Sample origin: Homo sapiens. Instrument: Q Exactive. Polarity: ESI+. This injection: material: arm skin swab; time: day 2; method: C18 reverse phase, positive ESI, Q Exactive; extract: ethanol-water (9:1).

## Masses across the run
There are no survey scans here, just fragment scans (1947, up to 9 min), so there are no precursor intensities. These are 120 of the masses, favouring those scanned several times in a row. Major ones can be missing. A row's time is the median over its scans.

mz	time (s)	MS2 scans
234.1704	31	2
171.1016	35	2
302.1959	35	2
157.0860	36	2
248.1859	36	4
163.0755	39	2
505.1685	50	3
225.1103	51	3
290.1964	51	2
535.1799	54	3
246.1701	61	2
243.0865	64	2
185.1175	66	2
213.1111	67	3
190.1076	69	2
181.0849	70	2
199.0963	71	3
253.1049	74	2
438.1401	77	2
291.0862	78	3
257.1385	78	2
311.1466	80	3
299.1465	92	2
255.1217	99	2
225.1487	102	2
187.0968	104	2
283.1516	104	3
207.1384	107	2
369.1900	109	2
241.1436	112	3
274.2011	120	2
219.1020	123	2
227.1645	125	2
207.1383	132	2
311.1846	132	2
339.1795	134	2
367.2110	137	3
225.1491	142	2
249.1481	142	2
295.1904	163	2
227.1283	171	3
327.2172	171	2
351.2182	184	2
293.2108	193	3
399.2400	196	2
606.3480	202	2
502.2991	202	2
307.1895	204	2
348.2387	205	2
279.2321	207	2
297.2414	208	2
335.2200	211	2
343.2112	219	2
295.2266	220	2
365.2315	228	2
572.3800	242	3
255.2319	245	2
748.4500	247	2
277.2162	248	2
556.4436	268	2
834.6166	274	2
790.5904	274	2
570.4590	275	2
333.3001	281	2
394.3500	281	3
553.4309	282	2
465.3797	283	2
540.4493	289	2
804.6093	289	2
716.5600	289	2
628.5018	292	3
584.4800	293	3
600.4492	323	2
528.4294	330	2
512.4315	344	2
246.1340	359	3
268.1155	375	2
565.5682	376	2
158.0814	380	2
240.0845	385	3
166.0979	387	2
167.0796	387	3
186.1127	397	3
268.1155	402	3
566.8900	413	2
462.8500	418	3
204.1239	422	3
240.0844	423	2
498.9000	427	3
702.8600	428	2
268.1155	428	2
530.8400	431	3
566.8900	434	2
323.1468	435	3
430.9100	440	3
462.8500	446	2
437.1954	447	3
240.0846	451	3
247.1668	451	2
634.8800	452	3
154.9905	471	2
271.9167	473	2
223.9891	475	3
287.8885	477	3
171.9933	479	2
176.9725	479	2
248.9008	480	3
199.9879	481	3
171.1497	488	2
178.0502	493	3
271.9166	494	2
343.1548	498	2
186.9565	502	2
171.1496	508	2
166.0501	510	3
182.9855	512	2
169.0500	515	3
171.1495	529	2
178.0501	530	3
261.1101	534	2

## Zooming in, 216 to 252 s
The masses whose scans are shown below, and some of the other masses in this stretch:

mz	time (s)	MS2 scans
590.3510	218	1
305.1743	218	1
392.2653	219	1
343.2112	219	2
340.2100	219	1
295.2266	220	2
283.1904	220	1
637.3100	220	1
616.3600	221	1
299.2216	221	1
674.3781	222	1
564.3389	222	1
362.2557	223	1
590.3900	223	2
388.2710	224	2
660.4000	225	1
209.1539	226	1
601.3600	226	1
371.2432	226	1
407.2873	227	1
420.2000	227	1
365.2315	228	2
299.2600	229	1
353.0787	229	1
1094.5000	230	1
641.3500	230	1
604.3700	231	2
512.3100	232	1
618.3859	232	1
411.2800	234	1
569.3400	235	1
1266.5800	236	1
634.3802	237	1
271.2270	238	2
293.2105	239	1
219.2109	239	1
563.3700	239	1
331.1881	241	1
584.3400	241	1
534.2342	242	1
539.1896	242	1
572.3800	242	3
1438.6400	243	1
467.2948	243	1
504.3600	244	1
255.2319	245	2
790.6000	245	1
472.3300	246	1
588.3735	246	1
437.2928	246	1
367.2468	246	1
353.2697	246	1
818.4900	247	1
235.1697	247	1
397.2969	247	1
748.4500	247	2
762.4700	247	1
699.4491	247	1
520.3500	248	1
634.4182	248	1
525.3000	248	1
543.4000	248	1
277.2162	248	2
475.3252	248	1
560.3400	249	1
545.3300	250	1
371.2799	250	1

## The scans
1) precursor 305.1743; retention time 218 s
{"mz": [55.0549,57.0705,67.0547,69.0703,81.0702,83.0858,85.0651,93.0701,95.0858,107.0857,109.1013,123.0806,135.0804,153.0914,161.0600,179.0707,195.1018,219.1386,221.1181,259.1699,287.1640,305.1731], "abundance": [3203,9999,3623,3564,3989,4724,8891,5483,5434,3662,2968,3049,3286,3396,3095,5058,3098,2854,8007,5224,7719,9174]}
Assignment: Ion formula probably C18H25O4+.
Peak formulas, by exact mass: m/z 55.0549 C4H7+; m/z 57.0705 C4H9+; m/z 67.0547 C5H7+; m/z 69.0703 C5H9+; m/z 81.0702 C6H9+; m/z 83.0858 C6H11+; m/z 85.0651 C5H9O+; m/z 93.0701 C7H9+; m/z 95.0858 C7H11+; m/z 107.0857 C8H11+; m/z 109.1013 C8H13+; m/z 153.0914 C9H13O2+; m/z 161.0600 C10H9O2+; m/z 179.0707 C10H11O3+; m/z 195.1018 C11H15O3+; m/z 219.1386 C14H19O2+; m/z 221.1181 C13H17O3+; m/z 259.1699 C17H23O2+; m/z 287.1640 C18H23O3+; m/z 305.1731 C18H25O4+ (precursor)

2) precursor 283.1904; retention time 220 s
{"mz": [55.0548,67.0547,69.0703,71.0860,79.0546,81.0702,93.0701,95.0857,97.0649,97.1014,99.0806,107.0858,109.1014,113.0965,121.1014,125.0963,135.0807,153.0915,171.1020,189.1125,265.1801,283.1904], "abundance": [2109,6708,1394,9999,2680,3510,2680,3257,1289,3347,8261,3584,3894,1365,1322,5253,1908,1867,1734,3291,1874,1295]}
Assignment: A weak lead: FA 16:3;O2, C16H26O4, [M+H]+.
Peak formulas, by exact mass: m/z 55.0548 C4H7+; m/z 67.0547 C5H7+; m/z 69.0703 C5H9+; m/z 71.0860 C5H11+; m/z 79.0546 C6H7+; m/z 81.0702 C6H9+; m/z 93.0701 C7H9+; m/z 95.0857 C7H11+; m/z 97.0649 C6H9O+; m/z 97.1014 C7H13+; m/z 99.0806 C6H11O+; m/z 107.0858 C8H11+; m/z 109.1014 C8H13+; m/z 113.0965 C7H13O+; m/z 153.0915 C9H13O2+; m/z 171.1020 C9H15O3+; m/z 189.1125 C9H17O4+; m/z 265.1801 C16H25O3+; m/z 283.1904 C16H27O4+ (precursor)

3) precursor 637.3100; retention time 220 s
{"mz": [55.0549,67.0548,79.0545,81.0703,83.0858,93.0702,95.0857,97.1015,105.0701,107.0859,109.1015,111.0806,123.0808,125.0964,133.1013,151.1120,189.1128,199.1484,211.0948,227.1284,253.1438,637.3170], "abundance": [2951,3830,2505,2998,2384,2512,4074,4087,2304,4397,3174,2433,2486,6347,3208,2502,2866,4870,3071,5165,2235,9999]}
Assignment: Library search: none. Tentative formulas, best first: C29H49O15+ 0.17. Small ions: 133.1013 C10H13+, 109.1015 C8H13+, 107.0859 C8H11+, 105.0701 C8H9+, 97.1015 C7H13+, 95.0857 C7H11+, 93.0702 C7H9+, 83.0858 C6H11+, 81.0703 C6H9+, 79.0545 C6H7+, 67.0548 C5H7+, 55.0549 C4H7+.

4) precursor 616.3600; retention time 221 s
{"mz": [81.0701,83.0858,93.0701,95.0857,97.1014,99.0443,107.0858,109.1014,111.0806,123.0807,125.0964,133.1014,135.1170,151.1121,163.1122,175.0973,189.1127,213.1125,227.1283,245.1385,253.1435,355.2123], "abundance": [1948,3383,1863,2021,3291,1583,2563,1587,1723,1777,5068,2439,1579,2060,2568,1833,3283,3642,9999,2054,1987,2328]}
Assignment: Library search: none. Tentative formulas, best first: C31H55NO9P+ 0.18. Small ions: 135.1170 C10H15+, 133.1014 C10H13+, 109.1014 C8H13+, 107.0858 C8H11+, 97.1014 C7H13+, 95.0857 C7H11+, 93.0701 C7H9+, 83.0858 C6H11+, 81.0701 C6H9+.

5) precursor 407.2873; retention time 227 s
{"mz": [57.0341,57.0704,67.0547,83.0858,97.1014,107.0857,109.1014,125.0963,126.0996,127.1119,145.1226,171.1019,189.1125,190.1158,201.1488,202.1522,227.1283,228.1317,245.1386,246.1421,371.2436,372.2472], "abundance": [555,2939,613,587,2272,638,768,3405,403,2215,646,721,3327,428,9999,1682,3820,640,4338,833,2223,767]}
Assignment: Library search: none. Formula: undetermined. Small ions: 109.1014 C8H13+, 107.0857 C8H11+, 97.1014 C7H13+, 83.0858 C6H11+, 67.0547 C5H7+, 57.0704 C4H9+, 57.0341 C3H5O+.

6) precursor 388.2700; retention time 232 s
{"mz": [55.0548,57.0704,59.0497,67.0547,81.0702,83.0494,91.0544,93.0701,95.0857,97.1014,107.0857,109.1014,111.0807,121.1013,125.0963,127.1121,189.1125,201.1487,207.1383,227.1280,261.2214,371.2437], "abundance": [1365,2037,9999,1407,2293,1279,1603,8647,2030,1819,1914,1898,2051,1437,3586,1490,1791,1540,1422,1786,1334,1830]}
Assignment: C20H38NO6+; most likely C20H34O6 as [M+NH4]+. No structure assigned.
Peak formulas, by exact mass: m/z 55.0548 C4H7+; m/z 57.0704 C4H9+; m/z 59.0497 C3H7O+; m/z 67.0547 C5H7+; m/z 81.0702 C6H9+; m/z 83.0494 C5H7O+; m/z 91.0544 C7H7+; m/z 93.0701 C7H9+; m/z 95.0857 C7H11+; m/z 97.1014 C7H13+; m/z 107.0857 C8H11+; m/z 109.1014 C8H13+; m/z 111.0807 C7H11O+; m/z 127.1121 C8H15O+; m/z 189.1125 C9H17O4+; m/z 201.1487 C11H21O3+; m/z 207.1383 C13H19O2+; m/z 227.1280 C12H19O4+; m/z 261.2214 C18H29O+; m/z 371.2437 C20H35O6+

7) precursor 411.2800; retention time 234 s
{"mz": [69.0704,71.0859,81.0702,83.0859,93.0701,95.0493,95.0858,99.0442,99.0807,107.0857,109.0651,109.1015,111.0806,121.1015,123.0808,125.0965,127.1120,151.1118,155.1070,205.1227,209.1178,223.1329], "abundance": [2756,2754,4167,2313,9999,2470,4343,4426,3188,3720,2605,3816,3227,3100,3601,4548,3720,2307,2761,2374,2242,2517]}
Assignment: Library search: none. Formula: undetermined. Small ions: 109.1015 C8H13+, 107.0857 C8H11+, 95.0858 C7H11+, 93.0701 C7H9+, 83.0859 C6H11+, 81.0702 C6H9+, 71.0859 C5H11+, 69.0704 C5H9+.

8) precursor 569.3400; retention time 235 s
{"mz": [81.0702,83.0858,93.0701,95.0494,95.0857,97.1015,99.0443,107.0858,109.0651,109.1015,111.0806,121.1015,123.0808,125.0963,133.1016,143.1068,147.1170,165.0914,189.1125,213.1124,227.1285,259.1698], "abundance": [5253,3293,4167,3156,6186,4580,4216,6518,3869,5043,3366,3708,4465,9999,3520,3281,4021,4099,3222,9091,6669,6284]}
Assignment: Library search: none. Tentative formulas, best first: C34H50O5P+ 0.10. Small ions: 147.1170 C11H15+, 133.1016 C10H13+, 109.1015 C8H13+, 107.0858 C8H11+, 97.1015 C7H13+, 95.0857 C7H11+, 93.0701 C7H9+, 83.0858 C6H11+, 81.0702 C6H9+.

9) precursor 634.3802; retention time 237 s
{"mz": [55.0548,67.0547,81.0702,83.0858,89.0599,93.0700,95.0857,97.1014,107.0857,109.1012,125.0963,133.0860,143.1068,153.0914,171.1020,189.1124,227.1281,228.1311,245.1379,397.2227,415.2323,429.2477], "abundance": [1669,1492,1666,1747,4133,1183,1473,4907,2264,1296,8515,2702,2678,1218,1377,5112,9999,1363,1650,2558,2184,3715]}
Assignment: C31H56NO12+; most likely C31H52O12 as [M+NH4]+. No structure assigned.
Peak formulas, by exact mass: m/z 55.0548 C4H7+; m/z 67.0547 C5H7+; m/z 81.0702 C6H9+; m/z 83.0858 C6H11+; m/z 89.0599 C4H9O2+; m/z 93.0700 C7H9+; m/z 95.0857 C7H11+; m/z 97.1014 C7H13+; m/z 107.0857 C8H11+; m/z 109.1012 C8H13+; m/z 133.0860 C6H13O3+; m/z 143.1068 C8H15O2+; m/z 153.0914 C9H13O2+; m/z 171.1020 C9H15O3+; m/z 189.1124 C9H17O4+; m/z 227.1281 C12H19O4+; m/z 245.1379 C12H21O5+; m/z 397.2227 C21H33O7+; m/z 415.2323 C21H35O8+; m/z 429.2477 C22H37O8+

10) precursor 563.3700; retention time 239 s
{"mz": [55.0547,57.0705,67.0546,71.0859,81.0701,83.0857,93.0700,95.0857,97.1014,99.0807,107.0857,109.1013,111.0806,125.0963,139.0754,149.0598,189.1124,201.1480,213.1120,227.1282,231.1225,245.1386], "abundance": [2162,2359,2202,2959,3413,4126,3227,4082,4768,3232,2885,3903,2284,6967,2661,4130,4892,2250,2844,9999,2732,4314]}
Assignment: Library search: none. Tentative formulas, best first: C31H51N2O7+ 0.23; C29H56O8P+ 0.16. Small ions: 109.1013 C8H13+, 107.0857 C8H11+, 97.1014 C7H13+, 95.0857 C7H11+, 93.0700 C7H9+, 83.0857 C6H11+, 81.0701 C6H9+, 71.0859 C5H11+, 67.0546 C5H7+, 57.0705 C4H9+, 55.0547 C4H7+.

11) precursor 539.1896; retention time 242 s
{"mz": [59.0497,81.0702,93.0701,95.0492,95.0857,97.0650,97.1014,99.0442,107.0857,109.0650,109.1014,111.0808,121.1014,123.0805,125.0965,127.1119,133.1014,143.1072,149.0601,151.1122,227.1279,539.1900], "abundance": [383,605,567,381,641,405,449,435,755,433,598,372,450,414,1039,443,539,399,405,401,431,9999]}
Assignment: C27H32NaO10+; most likely C27H32O10 as [M+Na]+. No structure assigned. This ion alone may not settle the call.
Peak formulas, by exact mass: m/z 59.0497 C3H7O+; m/z 81.0702 C6H9+; m/z 93.0701 C7H9+; m/z 95.0492 C6H7O+; m/z 95.0857 C7H11+; m/z 97.0650 C6H9O+; m/z 97.1014 C7H13+; m/z 99.0442 C5H7O2+; m/z 107.0857 C8H11+; m/z 109.0650 C7H9O+; m/z 109.1014 C8H13+; m/z 111.0808 C7H11O+; m/z 127.1119 C8H15O+; m/z 133.1014 C10H13+; m/z 143.1072 C8H15O2+; m/z 149.0601 C9H9O2+; m/z 151.1122 C10H15O+; m/z 227.1279 C12H19O4+; m/z 539.1900 C27H32NaO10+ (precursor)

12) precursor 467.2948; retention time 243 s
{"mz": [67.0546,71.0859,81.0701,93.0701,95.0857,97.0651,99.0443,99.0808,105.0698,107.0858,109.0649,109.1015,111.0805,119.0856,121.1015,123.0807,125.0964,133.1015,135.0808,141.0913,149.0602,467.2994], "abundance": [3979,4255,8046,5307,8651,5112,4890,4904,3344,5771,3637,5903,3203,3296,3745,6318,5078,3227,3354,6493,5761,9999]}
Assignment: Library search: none. Tentative formulas, best first: C33H39O2+ 0.41. Small ions: 133.1015 C10H13+, 119.0856 C9H11+, 109.1015 C8H13+, 107.0858 C8H11+, 105.0698 C8H9+, 95.0857 C7H11+, 93.0701 C7H9+, 81.0701 C6H9+, 71.0859 C5H11+, 67.0546 C5H7+.

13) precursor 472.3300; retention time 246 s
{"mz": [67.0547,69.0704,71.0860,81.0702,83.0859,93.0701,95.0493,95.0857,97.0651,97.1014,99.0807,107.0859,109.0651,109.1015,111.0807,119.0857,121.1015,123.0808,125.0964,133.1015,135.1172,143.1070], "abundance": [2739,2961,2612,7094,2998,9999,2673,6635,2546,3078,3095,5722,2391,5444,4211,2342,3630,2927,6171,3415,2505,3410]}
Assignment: Ion formula probably C25H46NO7+. The call may need more than this one scan.
Peak formulas, by exact mass: m/z 67.0547 C5H7+; m/z 69.0704 C5H9+; m/z 71.0860 C5H11+; m/z 81.0702 C6H9+; m/z 83.0859 C6H11+; m/z 93.0701 C7H9+; m/z 95.0493 C6H7O+; m/z 95.0857 C7H11+; m/z 97.0651 C6H9O+; m/z 97.1014 C7H13+; m/z 99.0807 C6H11O+; m/z 107.0859 C8H11+; m/z 109.0651 C7H9O+; m/z 109.1015 C8H13+; m/z 111.0807 C7H11O+; m/z 119.0857 C9H11+; m/z 133.1015 C10H13+; m/z 135.1172 C10H15+; m/z 143.1070 C8H15O2+

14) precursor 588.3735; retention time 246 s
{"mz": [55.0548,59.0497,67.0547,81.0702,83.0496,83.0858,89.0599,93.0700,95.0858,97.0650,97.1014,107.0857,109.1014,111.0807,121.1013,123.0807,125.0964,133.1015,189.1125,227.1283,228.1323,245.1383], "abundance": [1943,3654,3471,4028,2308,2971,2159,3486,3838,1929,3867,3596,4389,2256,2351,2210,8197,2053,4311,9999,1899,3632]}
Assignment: C30H54NO10+; most likely C30H50O10 as [M+NH4]+. No structure assigned. A better scan would help confirm this.
Peak formulas, by exact mass: m/z 55.0548 C4H7+; m/z 59.0497 C3H7O+; m/z 67.0547 C5H7+; m/z 81.0702 C6H9+; m/z 83.0496 C5H7O+; m/z 83.0858 C6H11+; m/z 89.0599 C4H9O2+; m/z 93.0700 C7H9+; m/z 95.0858 C7H11+; m/z 97.0650 C6H9O+; m/z 97.1014 C7H13+; m/z 107.0857 C8H11+; m/z 109.1014 C8H13+; m/z 111.0807 C7H11O+; m/z 133.1015 C10H13+; m/z 189.1125 C9H17O4+; m/z 227.1283 C12H19O4+; m/z 245.1383 C12H21O5+

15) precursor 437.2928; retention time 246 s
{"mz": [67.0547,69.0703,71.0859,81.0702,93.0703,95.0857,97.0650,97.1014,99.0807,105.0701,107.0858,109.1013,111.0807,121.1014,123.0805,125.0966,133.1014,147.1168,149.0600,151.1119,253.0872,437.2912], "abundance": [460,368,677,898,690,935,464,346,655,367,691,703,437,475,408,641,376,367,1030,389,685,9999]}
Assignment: Ion formula probably C25H41O6+.
Peak formulas, by exact mass: m/z 67.0547 C5H7+; m/z 69.0703 C5H9+; m/z 71.0859 C5H11+; m/z 81.0702 C6H9+; m/z 93.0703 C7H9+; m/z 95.0857 C7H11+; m/z 97.0650 C6H9O+; m/z 97.1014 C7H13+; m/z 99.0807 C6H11O+; m/z 105.0701 C8H9+; m/z 107.0858 C8H11+; m/z 109.1013 C8H13+; m/z 111.0807 C7H11O+; m/z 133.1014 C10H13+; m/z 147.1168 C11H15+; m/z 149.0600 C9H9O2+; m/z 151.1119 C10H15O+; m/z 437.2912 C25H41O6+ (precursor)

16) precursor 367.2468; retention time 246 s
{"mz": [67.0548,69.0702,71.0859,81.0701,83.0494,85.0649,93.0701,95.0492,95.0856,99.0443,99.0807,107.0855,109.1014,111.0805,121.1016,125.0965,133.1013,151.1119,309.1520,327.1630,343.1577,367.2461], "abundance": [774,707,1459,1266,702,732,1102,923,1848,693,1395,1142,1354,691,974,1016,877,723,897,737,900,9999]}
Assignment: Ion formula probably C21H35O5+.
Peak formulas, by exact mass: m/z 67.0548 C5H7+; m/z 69.0702 C5H9+; m/z 71.0859 C5H11+; m/z 81.0701 C6H9+; m/z 83.0494 C5H7O+; m/z 85.0649 C5H9O+; m/z 93.0701 C7H9+; m/z 95.0492 C6H7O+; m/z 95.0856 C7H11+; m/z 99.0443 C5H7O2+; m/z 99.0807 C6H11O+; m/z 107.0855 C8H11+; m/z 109.1014 C8H13+; m/z 111.0805 C7H11O+; m/z 133.1013 C10H13+; m/z 151.1119 C10H15O+; m/z 367.2461 C21H35O5+ (precursor)

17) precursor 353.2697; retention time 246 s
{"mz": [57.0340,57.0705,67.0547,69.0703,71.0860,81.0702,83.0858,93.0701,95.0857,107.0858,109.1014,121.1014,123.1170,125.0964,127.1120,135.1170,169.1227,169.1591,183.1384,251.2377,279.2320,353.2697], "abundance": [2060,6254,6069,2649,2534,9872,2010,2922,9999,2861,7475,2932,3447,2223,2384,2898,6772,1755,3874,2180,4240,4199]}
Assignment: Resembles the [M+H-H2O]+ spectrum of MG 16:1 (m/z 311.2581); the precursor differs by +C2H2O. Ion formula C21H37O4+. The formula is firmer than the structure.
Peak formulas, by exact mass: m/z 57.0340 C3H5O+; m/z 57.0705 C4H9+; m/z 67.0547 C5H7+; m/z 69.0703 C5H9+; m/z 71.0860 C5H11+; m/z 81.0702 C6H9+; m/z 83.0858 C6H11+; m/z 93.0701 C7H9+; m/z 95.0857 C7H11+; m/z 107.0858 C8H11+; m/z 109.1014 C8H13+; m/z 123.1170 C9H15+; m/z 127.1120 C8H15O+; m/z 135.1170 C10H15+; m/z 169.1227 C10H17O2+; m/z 183.1384 C11H19O2+; m/z 279.2320 C18H31O2+; m/z 353.2697 C21H37O4+ (precursor)

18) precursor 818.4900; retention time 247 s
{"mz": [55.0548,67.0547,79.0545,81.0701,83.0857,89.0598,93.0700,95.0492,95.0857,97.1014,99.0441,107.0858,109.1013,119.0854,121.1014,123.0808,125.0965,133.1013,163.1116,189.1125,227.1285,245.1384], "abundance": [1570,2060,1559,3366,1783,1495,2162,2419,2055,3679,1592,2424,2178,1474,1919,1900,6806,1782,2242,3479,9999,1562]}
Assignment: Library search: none. Formula: undetermined. Small ions: 133.1013 C10H13+, 119.0854 C9H11+, 109.1013 C8H13+, 107.0858 C8H11+, 97.1014 C7H13+, 95.0857 C7H11+, 93.0700 C7H9+, 89.0598 C4H9O2+, 83.0857 C6H11+, 81.0701 C6H9+, 79.0545 C6H7+, 67.0547 C5H7+, 55.0548 C4H7+.

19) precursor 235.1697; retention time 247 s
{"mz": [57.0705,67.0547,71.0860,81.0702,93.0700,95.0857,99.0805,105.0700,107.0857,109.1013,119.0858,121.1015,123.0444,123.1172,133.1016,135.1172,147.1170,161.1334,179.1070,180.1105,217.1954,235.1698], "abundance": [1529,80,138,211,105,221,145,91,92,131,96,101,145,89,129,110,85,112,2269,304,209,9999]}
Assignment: Likely 3,5-Ditert-butyl-4-hydroxybenzaldehyde, CC(C)(C)c1cc(C=O)cc(C(C)(C)C)c1O (C15H22O2, [M+H]+).
Possible structures for C15H22O2 [M+H]+ (probability): 3,5-Ditert-butyl-4-hydroxybenzaldehyde, CC(C)(C)c1cc(C=O)cc(C(C)(C)C)c1O (0.83); 3,5-Di-tert-butylsalicylaldehyde, CC(C)(C)c1cc(C=O)c(O)c(C(C)(C)C)c1 (0.06); something else (0.11)
Peak formulas, by exact mass: m/z 57.0705 C4H9+; m/z 71.0860 C5H11+; m/z 81.0702 C6H9+; m/z 93.0700 C7H9+; m/z 95.0857 C7H11+; m/z 99.0805 C6H11O+; m/z 105.0700 C8H9+; m/z 107.0857 C8H11+; m/z 109.1013 C8H13+; m/z 119.0858 C9H11+; m/z 123.0444 C7H7O2+; m/z 133.1016 C10H13+; m/z 135.1172 C10H15+; m/z 161.1334 C12H17+; m/z 179.1070 C11H15O2+; m/z 235.1698 C15H23O2+ (precursor)

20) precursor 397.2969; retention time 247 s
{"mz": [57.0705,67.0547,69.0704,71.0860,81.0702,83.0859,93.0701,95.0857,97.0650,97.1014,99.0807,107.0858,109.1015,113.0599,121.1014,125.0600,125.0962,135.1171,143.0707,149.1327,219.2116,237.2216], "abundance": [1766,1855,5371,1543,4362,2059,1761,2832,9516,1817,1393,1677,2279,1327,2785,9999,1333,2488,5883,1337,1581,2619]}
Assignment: Ion formula probably C23H41O5+.
Peak formulas, by exact mass: m/z 57.0705 C4H9+; m/z 67.0547 C5H7+; m/z 69.0704 C5H9+; m/z 71.0860 C5H11+; m/z 81.0702 C6H9+; m/z 83.0859 C6H11+; m/z 93.0701 C7H9+; m/z 95.0857 C7H11+; m/z 97.0650 C6H9O+; m/z 97.1014 C7H13+; m/z 99.0807 C6H11O+; m/z 107.0858 C8H11+; m/z 109.1015 C8H13+; m/z 113.0599 C6H9O2+; m/z 125.0600 C7H9O2+; m/z 135.1171 C10H15+; m/z 143.0707 C7H11O3+; m/z 149.1327 C11H17+; m/z 219.2116 C16H27+; m/z 237.2216 C16H29O+

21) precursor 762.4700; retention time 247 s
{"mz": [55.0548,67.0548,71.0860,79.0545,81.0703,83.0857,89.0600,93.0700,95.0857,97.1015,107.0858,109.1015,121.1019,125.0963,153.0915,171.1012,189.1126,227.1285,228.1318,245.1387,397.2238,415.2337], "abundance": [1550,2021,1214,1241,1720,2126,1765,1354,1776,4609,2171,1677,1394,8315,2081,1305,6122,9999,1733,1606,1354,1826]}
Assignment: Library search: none. Formula: undetermined. Small ions: 109.1015 C8H13+, 107.0858 C8H11+, 97.1015 C7H13+, 95.0857 C7H11+, 93.0700 C7H9+, 89.0600 C4H9O2+, 83.0857 C6H11+, 81.0703 C6H9+, 79.0545 C6H7+, 71.0860 C5H11+, 67.0548 C5H7+, 55.0548 C4H7+. Often a marker: 89.0600 (polyethylene glycol unit); isomers are possible.

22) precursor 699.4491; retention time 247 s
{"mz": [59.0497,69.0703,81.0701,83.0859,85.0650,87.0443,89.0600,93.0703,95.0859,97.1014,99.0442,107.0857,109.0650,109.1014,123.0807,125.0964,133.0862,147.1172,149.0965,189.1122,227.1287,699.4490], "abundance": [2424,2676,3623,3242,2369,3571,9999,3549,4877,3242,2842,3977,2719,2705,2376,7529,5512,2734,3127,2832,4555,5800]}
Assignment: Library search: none. Tentative formulas, best first: C41H63O9+ 0.13. Small ions: 147.1172 C11H15+, 109.1014 C8H13+, 107.0857 C8H11+, 97.1014 C7H13+, 95.0859 C7H11+, 93.0703 C7H9+, 89.0600 C4H9O2+, 87.0443 C4H7O2+, 83.0859 C6H11+, 81.0701 C6H9+, 69.0703 C5H9+, 59.0497 C3H7O+. Often a marker: 89.0600 (polyethylene glycol unit); isomers are possible.

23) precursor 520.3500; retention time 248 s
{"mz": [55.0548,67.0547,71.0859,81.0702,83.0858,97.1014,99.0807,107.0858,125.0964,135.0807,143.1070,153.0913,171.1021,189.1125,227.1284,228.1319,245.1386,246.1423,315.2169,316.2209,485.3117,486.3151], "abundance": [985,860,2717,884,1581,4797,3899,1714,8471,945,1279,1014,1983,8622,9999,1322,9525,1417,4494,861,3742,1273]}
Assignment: C26H50NO9+; most likely C26H46O9 as [M+NH4]+. No structure assigned.
Peak formulas, by exact mass: m/z 55.0548 C4H7+; m/z 67.0547 C5H7+; m/z 71.0859 C5H11+; m/z 81.0702 C6H9+; m/z 83.0858 C6H11+; m/z 97.1014 C7H13+; m/z 99.0807 C6H11O+; m/z 107.0858 C8H11+; m/z 143.1070 C8H15O2+; m/z 153.0913 C9H13O2+; m/z 171.1021 C9H15O3+; m/z 189.1125 C9H17O4+; m/z 227.1284 C12H19O4+; m/z 245.1386 C12H21O5+; m/z 315.2169 C17H31O5+; m/z 485.3117 C26H45O8+

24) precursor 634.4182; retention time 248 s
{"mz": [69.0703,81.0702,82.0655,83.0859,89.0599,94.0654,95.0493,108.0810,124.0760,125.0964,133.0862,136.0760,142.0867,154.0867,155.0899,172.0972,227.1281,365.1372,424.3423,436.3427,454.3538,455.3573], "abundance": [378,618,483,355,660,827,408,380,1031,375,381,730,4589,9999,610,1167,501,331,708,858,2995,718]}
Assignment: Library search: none. Tentative formulas, best first: C32H60NO11+ 0.38. Precursor loses C6H12O6 to 454.3538. Small ions: 94.0654 C6H8N+, 89.0599 C4H9O2+, 81.0702 C6H9+.

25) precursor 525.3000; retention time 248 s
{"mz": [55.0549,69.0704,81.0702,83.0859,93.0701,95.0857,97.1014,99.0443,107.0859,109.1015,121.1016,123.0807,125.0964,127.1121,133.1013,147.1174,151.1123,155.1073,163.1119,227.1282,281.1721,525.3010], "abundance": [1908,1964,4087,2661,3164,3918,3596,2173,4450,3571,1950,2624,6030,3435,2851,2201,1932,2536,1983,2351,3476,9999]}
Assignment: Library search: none. Tentative formulas, best first: C35H41O4+ 0.37; C27H45N2O6S+ 0.12. Small ions: 155.1073 C9H15O2+, 151.1123 C10H15O+, 147.1174 C11H15+, 133.1013 C10H13+, 109.1015 C8H13+, 107.0859 C8H11+, 97.1014 C7H13+, 95.0857 C7H11+, 93.0701 C7H9+, 83.0859 C6H11+, 81.0702 C6H9+, 69.0704 C5H9+, 55.0549 C4H7+.

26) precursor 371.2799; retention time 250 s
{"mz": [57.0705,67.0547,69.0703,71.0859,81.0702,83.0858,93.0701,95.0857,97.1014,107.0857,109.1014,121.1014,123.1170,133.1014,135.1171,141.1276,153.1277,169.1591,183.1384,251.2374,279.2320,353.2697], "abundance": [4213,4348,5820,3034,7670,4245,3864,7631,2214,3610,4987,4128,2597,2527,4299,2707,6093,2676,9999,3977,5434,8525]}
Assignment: A weak lead: MG 18:2;O, C21H38O5, [M+H]+.
Peak formulas, by exact mass: m/z 57.0705 C4H9+; m/z 67.0547 C5H7+; m/z 69.0703 C5H9+; m/z 71.0859 C5H11+; m/z 81.0702 C6H9+; m/z 83.0858 C6H11+; m/z 93.0701 C7H9+; m/z 95.0857 C7H11+; m/z 97.1014 C7H13+; m/z 107.0857 C8H11+; m/z 109.1014 C8H13+; m/z 123.1170 C9H15+; m/z 133.1014 C10H13+; m/z 135.1171 C10H15+; m/z 141.1276 C9H17O+; m/z 153.1277 C10H17O+; m/z 169.1591 C11H21O+; m/z 183.1384 C11H19O2+; m/z 251.2374 C17H31O+; m/z 279.2320 C18H31O2+; m/z 353.2697 C21H37O4+

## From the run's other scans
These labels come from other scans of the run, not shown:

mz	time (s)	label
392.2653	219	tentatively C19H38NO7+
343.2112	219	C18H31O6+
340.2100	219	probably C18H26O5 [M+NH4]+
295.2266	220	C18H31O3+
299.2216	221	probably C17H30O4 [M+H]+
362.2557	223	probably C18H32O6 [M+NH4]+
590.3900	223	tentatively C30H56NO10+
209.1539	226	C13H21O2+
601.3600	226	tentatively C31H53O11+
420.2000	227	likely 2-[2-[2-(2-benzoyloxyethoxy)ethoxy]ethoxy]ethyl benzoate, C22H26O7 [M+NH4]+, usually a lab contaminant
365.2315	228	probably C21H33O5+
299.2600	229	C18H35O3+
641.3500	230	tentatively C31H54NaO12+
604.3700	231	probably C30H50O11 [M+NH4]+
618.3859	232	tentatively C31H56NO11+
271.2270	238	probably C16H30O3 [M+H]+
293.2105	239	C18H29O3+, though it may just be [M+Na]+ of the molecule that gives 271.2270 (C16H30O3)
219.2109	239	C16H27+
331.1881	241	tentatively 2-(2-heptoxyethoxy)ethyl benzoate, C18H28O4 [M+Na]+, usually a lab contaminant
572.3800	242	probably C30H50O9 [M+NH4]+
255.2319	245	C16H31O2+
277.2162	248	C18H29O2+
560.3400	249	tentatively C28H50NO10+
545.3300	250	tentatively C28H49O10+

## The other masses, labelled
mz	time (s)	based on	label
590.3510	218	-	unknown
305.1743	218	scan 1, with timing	tentatively C18H25O4+, though it may just be [M+Na]+ of the molecule that gives 283.1904 (tentatively FA 16:3;O2)
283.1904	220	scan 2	tentatively FA 16:3;O2, C16H26O4 [M+H]+
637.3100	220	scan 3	unknown
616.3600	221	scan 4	unknown
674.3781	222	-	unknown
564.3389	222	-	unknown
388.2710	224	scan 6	probably C20H34O6 [M+NH4]+
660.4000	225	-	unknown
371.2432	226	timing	probably [M+H]+ of the molecule that gives 388.2710 (C20H34O6)
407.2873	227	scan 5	unknown
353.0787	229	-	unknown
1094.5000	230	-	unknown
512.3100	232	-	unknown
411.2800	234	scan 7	unknown
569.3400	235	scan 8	unknown
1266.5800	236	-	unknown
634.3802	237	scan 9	probably C31H52O12 [M+NH4]+
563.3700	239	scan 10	unknown
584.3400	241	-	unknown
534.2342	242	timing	probably [M+NH4]+ of the molecule that gives 539.1896 (C27H32O10)
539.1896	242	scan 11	probably C27H32O10 [M+Na]+
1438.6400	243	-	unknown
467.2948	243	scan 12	unknown
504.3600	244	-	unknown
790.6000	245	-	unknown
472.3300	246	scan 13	tentatively C25H46NO7+
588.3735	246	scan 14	probably C30H50O10 [M+NH4]+
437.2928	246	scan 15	tentatively C25H41O6+
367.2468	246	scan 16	tentatively C21H35O5+
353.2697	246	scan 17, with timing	probably [M+H-H2O]+ of the molecule that gives 371.2799 (tentatively MG 18:2;O)
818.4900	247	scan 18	unknown
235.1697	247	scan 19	likely 3,5-Ditert-butyl-4-hydroxybenzaldehyde, C15H22O2 [M+H]+, usually a lab contaminant
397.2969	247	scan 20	tentatively C23H41O5+
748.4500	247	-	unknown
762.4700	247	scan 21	unknown
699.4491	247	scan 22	unknown
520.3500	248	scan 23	probably C26H46O9 [M+NH4]+
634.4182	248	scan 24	unknown
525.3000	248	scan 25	unknown
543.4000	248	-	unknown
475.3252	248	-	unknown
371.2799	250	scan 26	tentatively MG 18:2;O, C21H38O5 [M+H]+

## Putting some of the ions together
- At 224 s, 2 masses probably come from one molecule, C20H34O6: 388.2710 [M+NH4]+ and 371.2432 [M+H]+.
- At 242 s, 2 masses probably come from one molecule, C27H32O10: 539.1896 [M+Na]+ and 534.2342 [M+NH4]+.
- At 250 s, 2 masses probably come from one molecule, tentatively MG 18:2;O (C21H38O5): 371.2799 [M+H]+ and 353.2697 [M+H-H2O]+.